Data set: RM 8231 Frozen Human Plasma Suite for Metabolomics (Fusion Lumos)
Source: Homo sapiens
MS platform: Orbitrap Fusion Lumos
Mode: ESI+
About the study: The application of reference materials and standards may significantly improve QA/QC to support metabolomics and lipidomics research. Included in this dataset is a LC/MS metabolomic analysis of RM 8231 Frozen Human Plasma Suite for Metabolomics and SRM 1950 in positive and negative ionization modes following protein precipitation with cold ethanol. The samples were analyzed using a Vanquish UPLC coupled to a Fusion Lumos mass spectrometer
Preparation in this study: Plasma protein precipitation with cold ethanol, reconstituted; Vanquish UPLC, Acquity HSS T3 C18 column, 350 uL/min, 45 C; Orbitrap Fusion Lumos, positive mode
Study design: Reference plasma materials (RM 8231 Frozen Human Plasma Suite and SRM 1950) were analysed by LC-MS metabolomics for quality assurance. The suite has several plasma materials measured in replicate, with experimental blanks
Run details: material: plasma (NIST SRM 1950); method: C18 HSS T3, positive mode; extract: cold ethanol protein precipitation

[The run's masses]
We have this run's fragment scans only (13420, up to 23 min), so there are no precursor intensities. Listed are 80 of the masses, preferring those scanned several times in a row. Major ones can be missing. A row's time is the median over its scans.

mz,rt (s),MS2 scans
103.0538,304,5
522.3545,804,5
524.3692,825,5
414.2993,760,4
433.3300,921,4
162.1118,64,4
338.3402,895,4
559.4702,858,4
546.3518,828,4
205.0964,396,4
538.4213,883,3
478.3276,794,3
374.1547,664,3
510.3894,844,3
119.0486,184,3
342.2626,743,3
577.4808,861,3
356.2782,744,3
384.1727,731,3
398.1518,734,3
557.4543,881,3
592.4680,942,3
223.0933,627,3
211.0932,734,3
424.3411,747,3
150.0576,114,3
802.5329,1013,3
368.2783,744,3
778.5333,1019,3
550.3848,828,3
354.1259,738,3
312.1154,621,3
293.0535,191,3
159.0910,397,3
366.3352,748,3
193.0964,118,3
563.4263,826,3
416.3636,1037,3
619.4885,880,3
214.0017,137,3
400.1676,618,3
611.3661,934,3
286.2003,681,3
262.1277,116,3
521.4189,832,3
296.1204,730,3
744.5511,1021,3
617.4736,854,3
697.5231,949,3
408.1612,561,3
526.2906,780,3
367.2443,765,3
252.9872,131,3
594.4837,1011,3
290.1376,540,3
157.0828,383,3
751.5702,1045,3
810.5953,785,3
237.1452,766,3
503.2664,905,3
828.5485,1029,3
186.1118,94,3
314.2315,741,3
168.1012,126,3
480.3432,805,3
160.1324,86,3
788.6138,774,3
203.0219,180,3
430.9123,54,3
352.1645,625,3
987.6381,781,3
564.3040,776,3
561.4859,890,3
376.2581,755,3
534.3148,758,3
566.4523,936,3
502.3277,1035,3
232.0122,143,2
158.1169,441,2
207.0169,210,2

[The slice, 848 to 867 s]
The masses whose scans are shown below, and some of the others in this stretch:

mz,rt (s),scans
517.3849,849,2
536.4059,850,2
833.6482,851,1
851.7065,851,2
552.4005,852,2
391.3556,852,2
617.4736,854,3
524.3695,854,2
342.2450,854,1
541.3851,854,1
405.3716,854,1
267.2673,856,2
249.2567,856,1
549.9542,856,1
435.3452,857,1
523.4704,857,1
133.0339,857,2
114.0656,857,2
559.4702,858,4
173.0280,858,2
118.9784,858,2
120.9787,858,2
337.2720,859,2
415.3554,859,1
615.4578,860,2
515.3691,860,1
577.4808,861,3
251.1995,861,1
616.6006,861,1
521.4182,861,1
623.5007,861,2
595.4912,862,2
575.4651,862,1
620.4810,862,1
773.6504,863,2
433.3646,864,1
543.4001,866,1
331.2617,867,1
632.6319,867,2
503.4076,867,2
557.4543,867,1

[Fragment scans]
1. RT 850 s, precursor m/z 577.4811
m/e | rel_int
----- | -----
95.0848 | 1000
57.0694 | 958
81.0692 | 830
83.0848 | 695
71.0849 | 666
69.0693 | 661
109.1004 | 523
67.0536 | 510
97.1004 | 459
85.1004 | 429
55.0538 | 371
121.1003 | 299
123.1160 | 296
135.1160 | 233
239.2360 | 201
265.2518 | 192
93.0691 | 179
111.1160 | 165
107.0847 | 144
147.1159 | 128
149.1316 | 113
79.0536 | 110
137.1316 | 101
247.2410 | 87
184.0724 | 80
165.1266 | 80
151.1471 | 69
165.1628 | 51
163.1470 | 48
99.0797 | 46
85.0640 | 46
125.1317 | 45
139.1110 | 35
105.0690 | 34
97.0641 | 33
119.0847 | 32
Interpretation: Best ion formula, uncertain: C36H65O5+.
Peak assignments:
  m/z 55.0538 C4H7+
  m/z 57.0694 C4H9+
  m/z 67.0536 C5H7+
  m/z 69.0693 C5H9+
  m/z 71.0849 C5H11+
  m/z 79.0536 C6H7+
  m/z 81.0692 C6H9+
  m/z 83.0848 C6H11+
  m/z 85.0640 C5H9O+
  m/z 85.1004 C6H13+
  m/z 93.0691 C7H9+
  m/z 95.0848 C7H11+
  m/z 97.1004 C7H13+
  m/z 99.0797 C6H11O+
  m/z 107.0847 C8H11+
  m/z 109.1004 C8H13+
  m/z 111.1160 C8H15+
  m/z 121.1003 C9H13+
  m/z 123.1160 C9H15+
  m/z 125.1317 C9H17+
  m/z 135.1160 C10H15+
  m/z 137.1316 C10H17+
  m/z 147.1159 C11H15+
  m/z 149.1316 C11H17+
  m/z 151.1471 C11H19+
  m/z 163.1470 C12H19+
  m/z 165.1266 C11H17O+
  m/z 165.1628 C12H21+
  m/z 239.2360 C16H31O+
  m/z 247.2410 C18H31+
  m/z 265.2518 C18H33O+

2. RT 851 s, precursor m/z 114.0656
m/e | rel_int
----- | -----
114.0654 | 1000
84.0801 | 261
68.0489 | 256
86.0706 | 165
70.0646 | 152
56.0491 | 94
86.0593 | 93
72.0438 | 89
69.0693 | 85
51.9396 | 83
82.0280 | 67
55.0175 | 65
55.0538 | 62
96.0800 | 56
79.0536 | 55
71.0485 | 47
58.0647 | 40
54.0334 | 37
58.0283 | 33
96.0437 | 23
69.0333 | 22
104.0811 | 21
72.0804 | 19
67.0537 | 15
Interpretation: C4H8N3O+; most likely C4H7N3O as [M+H]+. No structure assigned.

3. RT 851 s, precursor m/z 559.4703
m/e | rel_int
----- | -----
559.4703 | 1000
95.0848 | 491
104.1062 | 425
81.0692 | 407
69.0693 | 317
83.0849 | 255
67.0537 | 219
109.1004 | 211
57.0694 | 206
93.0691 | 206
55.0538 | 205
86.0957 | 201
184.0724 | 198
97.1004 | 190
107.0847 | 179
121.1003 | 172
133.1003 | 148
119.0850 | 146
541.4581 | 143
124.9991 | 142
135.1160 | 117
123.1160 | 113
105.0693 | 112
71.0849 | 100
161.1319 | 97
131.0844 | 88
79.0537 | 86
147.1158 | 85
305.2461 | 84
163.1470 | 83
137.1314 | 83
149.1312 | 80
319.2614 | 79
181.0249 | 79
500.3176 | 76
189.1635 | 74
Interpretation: Neutral losses: H2O to 541.4581. Fragments with one fitting formula: 163.1470 C12H19+, 161.1319 C12H17+, 149.1312 C11H17+, 147.1158 C11H15+, 137.1314 C10H17+, 135.1160 C10H15+, 133.1003 C10H13+, 131.0844 C10H11+, 123.1160 C9H15+, 121.1003 C9H13+, 119.0850 C9H11+, 109.1004 C8H13+, 107.0847 C8H11+, 105.0693 C8H9+, 104.1062 C5H14NO+, 97.1004 C7H13+, 95.0848 C7H11+, 93.0691 C7H9+, 86.0957 C5H12N+, 83.0849 C6H11+, 81.0692 C6H9+, 79.0537 C6H7+, 71.0849 C5H11+, 69.0693 C5H9+, 67.0537 C5H7+, 57.0694 C4H9+, 55.0538 C4H7+.

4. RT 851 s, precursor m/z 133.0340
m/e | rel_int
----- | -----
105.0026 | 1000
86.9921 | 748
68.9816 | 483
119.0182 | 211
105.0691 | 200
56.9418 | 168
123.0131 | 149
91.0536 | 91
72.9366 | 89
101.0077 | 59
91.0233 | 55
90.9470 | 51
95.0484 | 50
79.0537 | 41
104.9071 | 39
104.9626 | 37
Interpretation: Likely magnesium adduct ion: MgC3H9O4+. Confidence 0.97.

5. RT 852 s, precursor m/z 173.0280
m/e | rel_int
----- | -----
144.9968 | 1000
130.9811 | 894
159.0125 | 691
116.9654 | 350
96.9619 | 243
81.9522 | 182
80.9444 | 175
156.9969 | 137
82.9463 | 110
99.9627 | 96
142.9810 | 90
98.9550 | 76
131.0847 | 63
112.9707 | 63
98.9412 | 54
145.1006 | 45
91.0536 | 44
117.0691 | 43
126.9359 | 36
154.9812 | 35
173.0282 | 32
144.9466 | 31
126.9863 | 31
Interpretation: Likely inorganic or metal-containing ion. This scan alone may not settle the call. Confidence 0.78.

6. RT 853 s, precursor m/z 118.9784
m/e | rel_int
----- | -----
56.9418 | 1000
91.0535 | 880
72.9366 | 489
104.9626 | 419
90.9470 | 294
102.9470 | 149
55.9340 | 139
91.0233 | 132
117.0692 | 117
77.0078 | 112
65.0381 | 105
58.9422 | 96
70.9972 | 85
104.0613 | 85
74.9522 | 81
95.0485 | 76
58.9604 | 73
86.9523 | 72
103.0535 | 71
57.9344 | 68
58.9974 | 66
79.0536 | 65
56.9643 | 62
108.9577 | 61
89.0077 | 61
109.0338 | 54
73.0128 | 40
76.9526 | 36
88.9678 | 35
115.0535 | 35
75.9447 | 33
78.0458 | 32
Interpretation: Likely iron adduct ion: FeC2H7O2+. Confidence 0.97.

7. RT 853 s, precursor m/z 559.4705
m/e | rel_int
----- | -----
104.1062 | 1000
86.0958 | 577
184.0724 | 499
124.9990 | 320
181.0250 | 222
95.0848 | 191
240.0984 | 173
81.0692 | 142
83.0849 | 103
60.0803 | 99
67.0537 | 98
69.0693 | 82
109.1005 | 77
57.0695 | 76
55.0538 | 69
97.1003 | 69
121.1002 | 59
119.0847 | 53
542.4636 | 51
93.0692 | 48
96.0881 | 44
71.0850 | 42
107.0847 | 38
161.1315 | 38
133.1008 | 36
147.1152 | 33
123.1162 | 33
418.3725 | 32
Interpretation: Fragments with one fitting formula: 121.1002 C9H13+, 119.0847 C9H11+, 109.1005 C8H13+, 104.1062 C5H14NO+, 97.1003 C7H13+, 95.0848 C7H11+, 86.0958 C5H12N+, 83.0849 C6H11+, 81.0692 C6H9+, 69.0693 C5H9+, 67.0537 C5H7+, 60.0803 C3H10N+, 57.0695 C4H9+, 55.0538 C4H7+.

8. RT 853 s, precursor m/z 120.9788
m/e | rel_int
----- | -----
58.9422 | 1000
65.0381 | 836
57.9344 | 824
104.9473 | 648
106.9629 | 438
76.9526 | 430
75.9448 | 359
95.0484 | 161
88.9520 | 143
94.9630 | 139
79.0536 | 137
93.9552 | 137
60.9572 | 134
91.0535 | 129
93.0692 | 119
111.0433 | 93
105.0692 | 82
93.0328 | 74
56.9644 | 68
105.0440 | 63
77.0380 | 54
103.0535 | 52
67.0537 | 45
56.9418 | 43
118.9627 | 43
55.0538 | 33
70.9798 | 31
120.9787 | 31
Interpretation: Likely inorganic or metal-containing ion. Confidence 0.80.

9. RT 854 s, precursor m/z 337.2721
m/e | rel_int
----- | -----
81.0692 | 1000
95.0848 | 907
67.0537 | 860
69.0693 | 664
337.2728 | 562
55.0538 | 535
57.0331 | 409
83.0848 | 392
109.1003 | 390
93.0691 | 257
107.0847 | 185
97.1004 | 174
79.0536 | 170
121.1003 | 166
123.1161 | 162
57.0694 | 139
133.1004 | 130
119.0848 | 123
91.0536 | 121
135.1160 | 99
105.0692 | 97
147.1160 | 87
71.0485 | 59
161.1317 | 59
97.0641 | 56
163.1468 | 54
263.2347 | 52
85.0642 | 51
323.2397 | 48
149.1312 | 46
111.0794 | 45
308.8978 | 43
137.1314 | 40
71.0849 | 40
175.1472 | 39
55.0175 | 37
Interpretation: Probably MG 18:2, C21H38O4, as [M+H-H2O]+. Confidence 0.70.
Peak assignments:
  m/z 55.0538 C4H7+
  m/z 57.0331 C3H5O+
  m/z 57.0694 C4H9+
  m/z 67.0537 C5H7+
  m/z 69.0693 C5H9+
  m/z 71.0485 C4H7O+
  m/z 79.0536 C6H7+
  m/z 81.0692 C6H9+
  m/z 83.0848 C6H11+
  m/z 85.0642 C5H9O+
  m/z 91.0536 C7H7+
  m/z 93.0691 C7H9+
  m/z 95.0848 C7H11+
  m/z 97.0641 C6H9O+
  m/z 97.1004 C7H13+
  m/z 105.0692 C8H9+
  m/z 107.0847 C8H11+
  m/z 109.1003 C8H13+
  m/z 111.0794 C7H11O+
  m/z 119.0848 C9H11+
  m/z 121.1003 C9H13+
  m/z 123.1161 C9H15+
  m/z 133.1004 C10H13+
  m/z 135.1160 C10H15+
  m/z 147.1160 C11H15+ loss of C10H22O3
  m/z 149.1312 C11H17+ loss of C10H20O3
  m/z 161.1317 C12H17+ loss of C9H20O3
  m/z 163.1468 C12H19+ loss of C9H18O3
  m/z 263.2347 C18H31O+ loss of C3H6O2
  m/z 337.2728 C21H37O3+ (precursor)

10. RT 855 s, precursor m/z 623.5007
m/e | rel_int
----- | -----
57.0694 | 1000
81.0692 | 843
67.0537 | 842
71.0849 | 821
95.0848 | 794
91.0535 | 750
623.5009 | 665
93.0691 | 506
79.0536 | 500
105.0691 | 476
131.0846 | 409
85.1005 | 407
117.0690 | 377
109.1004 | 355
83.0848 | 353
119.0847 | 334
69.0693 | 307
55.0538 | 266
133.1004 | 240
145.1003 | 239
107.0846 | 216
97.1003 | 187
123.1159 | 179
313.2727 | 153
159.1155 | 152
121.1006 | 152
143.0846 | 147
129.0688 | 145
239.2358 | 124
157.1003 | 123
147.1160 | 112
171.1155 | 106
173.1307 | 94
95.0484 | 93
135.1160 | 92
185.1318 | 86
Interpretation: Best ion formula, uncertain: C41H67O4+.
Peak assignments:
  m/z 55.0538 C4H7+
  m/z 57.0694 C4H9+
  m/z 67.0537 C5H7+
  m/z 69.0693 C5H9+
  m/z 71.0849 C5H11+
  m/z 79.0536 C6H7+
  m/z 81.0692 C6H9+
  m/z 83.0848 C6H11+
  m/z 85.1005 C6H13+
  m/z 91.0535 C7H7+
  m/z 93.0691 C7H9+
  m/z 95.0484 C6H7O+
  m/z 95.0848 C7H11+
  m/z 97.1003 C7H13+
  m/z 105.0691 C8H9+
  m/z 107.0846 C8H11+
  m/z 109.1004 C8H13+
  m/z 117.0690 C9H9+
  m/z 119.0847 C9H11+
  m/z 121.1006 C9H13+
  m/z 123.1159 C9H15+
  m/z 129.0688 C10H9+
  m/z 131.0846 C10H11+
  m/z 133.1004 C10H13+
  m/z 135.1160 C10H15+
  m/z 143.0846 C11H11+
  m/z 145.1003 C11H13+
  m/z 147.1160 C11H15+
  m/z 157.1003 C12H13+
  m/z 159.1155 C12H15+
  m/z 171.1155 C13H15+
  m/z 173.1307 C13H17+
  m/z 185.1318 C14H17+
  m/z 239.2358 C16H31O+
  m/z 313.2727 C19H37O3+
  m/z 623.5009 C41H67O4+ (precursor)

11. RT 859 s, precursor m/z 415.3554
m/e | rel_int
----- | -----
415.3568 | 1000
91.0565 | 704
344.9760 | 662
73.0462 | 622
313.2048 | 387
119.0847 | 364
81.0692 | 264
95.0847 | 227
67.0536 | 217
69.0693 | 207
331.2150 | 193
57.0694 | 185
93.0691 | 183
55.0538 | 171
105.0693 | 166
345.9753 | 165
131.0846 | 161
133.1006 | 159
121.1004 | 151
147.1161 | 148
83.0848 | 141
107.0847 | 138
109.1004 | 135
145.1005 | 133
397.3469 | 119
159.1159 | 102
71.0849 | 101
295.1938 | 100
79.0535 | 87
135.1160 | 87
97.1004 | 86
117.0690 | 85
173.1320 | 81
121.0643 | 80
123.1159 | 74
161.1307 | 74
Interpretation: Fragments with one fitting formula: 159.1159 C12H15+, 147.1161 C11H15+, 145.1005 C11H13+, 135.1160 C10H15+, 133.1006 C10H13+, 131.0846 C10H11+, 123.1159 C9H15+, 121.1004 C9H13+, 121.0643 C8H9O+, 119.0847 C9H11+, 117.0690 C9H9+, 109.1004 C8H13+, 107.0847 C8H11+, 105.0693 C8H9+, 97.1004 C7H13+, 95.0847 C7H11+, 93.0691 C7H9+, 83.0848 C6H11+, 81.0692 C6H9+, 79.0535 C6H7+, 71.0849 C5H11+, 69.0693 C5H9+, 67.0536 C5H7+, 57.0694 C4H9+, 55.0538 C4H7+.

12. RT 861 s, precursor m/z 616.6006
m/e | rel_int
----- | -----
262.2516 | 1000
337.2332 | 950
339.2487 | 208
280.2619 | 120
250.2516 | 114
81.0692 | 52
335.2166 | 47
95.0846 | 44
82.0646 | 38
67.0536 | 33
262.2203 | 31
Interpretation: Probably Cer 41:2;O2, C41H79NO3, as [M+H-H2O]+. Confidence 0.74.
Peak assignments:
  m/z 81.0692 C6H9+
  m/z 95.0846 C7H11+
  m/z 250.2516 C17H32N+
  m/z 262.2516 C18H32N+
  m/z 280.2619 C18H34NO+

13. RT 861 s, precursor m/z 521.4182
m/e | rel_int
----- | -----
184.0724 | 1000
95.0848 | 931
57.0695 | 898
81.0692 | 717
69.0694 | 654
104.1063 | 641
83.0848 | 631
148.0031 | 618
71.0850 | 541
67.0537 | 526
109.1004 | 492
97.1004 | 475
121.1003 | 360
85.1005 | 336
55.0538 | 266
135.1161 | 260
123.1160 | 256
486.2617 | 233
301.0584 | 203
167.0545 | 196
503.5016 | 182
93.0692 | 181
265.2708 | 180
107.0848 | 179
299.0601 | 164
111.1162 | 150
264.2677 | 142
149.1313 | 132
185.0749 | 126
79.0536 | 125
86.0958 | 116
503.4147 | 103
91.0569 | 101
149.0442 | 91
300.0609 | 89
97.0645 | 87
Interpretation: Fragments with one fitting formula: 149.1313 C11H17+, 135.1161 C10H15+, 123.1160 C9H15+, 121.1003 C9H13+, 111.1162 C8H15+, 109.1004 C8H13+, 107.0848 C8H11+, 104.1063 C5H14NO+, 97.1004 C7H13+, 97.0645 C6H9O+, 95.0848 C7H11+, 93.0692 C7H9+, 86.0958 C5H12N+, 85.1005 C6H13+, 83.0848 C6H11+, 81.0692 C6H9+, 79.0536 C6H7+, 71.0850 C5H11+, 69.0694 C5H9+, 67.0537 C5H7+, 57.0695 C4H9+, 55.0538 C4H7+.

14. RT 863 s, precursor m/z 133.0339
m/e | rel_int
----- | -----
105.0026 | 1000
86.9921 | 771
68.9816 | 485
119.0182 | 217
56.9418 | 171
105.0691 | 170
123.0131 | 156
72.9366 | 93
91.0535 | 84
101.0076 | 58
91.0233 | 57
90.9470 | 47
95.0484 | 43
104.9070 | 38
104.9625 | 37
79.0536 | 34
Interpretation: Likely magnesium adduct ion: MgC3H9O4+. Confidence 0.97.

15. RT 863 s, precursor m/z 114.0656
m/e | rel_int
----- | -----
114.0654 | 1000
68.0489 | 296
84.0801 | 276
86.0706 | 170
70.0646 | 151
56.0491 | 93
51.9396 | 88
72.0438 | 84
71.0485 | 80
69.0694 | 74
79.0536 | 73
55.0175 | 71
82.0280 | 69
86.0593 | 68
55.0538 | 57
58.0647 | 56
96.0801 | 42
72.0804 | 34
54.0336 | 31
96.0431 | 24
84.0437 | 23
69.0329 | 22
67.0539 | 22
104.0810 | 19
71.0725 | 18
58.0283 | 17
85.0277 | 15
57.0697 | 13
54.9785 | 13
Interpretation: C4H8N3O+; most likely C4H7N3O as [M+H]+. No structure assigned.

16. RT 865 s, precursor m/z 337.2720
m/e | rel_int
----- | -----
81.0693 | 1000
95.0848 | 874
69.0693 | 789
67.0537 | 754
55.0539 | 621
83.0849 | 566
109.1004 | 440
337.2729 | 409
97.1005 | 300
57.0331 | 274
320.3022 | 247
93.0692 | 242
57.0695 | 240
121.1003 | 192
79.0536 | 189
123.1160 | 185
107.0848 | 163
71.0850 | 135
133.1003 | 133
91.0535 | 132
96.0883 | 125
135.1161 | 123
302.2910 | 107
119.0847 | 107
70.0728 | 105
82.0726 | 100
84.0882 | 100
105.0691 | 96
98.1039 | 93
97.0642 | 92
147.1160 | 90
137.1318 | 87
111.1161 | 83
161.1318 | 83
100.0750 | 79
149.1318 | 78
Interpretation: Tentatively the lipid MG 18:2 (C21H38O4, [M+H-H2O]+). Confidence 0.69.
Peak assignments:
  m/z 55.0539 C4H7+
  m/z 57.0331 C3H5O+
  m/z 57.0695 C4H9+
  m/z 67.0537 C5H7+
  m/z 69.0693 C5H9+
  m/z 71.0850 C5H11+
  m/z 79.0536 C6H7+
  m/z 81.0693 C6H9+
  m/z 83.0849 C6H11+
  m/z 91.0535 C7H7+
  m/z 93.0692 C7H9+
  m/z 95.0848 C7H11+
  m/z 97.0642 C6H9O+
  m/z 97.1005 C7H13+
  m/z 105.0691 C8H9+
  m/z 107.0848 C8H11+
  m/z 109.1004 C8H13+
  m/z 111.1161 C8H15+
  m/z 119.0847 C9H11+
  m/z 121.1003 C9H13+
  m/z 123.1160 C9H15+
  m/z 133.1003 C10H13+
  m/z 135.1161 C10H15+
  m/z 137.1318 C10H17+
  m/z 147.1160 C11H15+ loss of C10H22O3
  m/z 149.1318 C11H17+ loss of C10H20O3
  m/z 161.1318 C12H17+ loss of C9H20O3
  m/z 337.2729 C21H37O3+ (precursor)

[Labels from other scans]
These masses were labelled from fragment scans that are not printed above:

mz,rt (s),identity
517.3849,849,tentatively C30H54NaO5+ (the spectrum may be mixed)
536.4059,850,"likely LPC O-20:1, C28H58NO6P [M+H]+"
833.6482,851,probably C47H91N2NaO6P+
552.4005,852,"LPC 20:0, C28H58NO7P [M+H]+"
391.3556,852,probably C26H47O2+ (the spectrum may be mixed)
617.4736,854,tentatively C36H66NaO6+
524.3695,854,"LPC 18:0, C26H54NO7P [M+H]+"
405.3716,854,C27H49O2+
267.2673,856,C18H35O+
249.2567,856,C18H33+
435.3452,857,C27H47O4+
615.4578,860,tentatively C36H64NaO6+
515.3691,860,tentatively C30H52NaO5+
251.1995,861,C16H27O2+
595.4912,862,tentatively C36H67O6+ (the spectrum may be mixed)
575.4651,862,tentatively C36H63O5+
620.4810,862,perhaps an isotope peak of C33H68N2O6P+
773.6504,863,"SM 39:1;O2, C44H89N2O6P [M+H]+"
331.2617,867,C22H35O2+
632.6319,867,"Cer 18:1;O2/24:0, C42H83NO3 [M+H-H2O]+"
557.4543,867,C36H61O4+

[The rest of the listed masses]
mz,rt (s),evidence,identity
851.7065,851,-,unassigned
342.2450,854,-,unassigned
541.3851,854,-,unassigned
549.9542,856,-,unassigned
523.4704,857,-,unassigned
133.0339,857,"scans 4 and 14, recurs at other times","probably a magnesium adduct ion (perhaps background, or a peak's tail)"
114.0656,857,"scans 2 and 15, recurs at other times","probably C4H7N3O [M+H]+ (perhaps background, or a peak's tail)"
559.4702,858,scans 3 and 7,unassigned
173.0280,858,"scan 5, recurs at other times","probably an inorganic or metal-containing ion (perhaps background, or a peak's tail)"
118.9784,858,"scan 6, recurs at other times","probably an iron adduct ion (perhaps background, or a peak's tail)"
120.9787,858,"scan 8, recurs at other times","probably an inorganic or metal-containing ion (perhaps background, or a peak's tail)"
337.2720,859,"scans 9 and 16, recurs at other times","likely MG 18:2, C21H38O4 [M+H-H2O]+ (perhaps background, or a peak's tail)"
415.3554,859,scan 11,unassigned
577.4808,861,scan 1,tentatively C36H65O5+
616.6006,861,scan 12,"likely Cer 41:2;O2, C41H79NO3 [M+H-H2O]+"
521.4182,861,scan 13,unassigned
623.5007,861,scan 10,tentatively C41H67O4+
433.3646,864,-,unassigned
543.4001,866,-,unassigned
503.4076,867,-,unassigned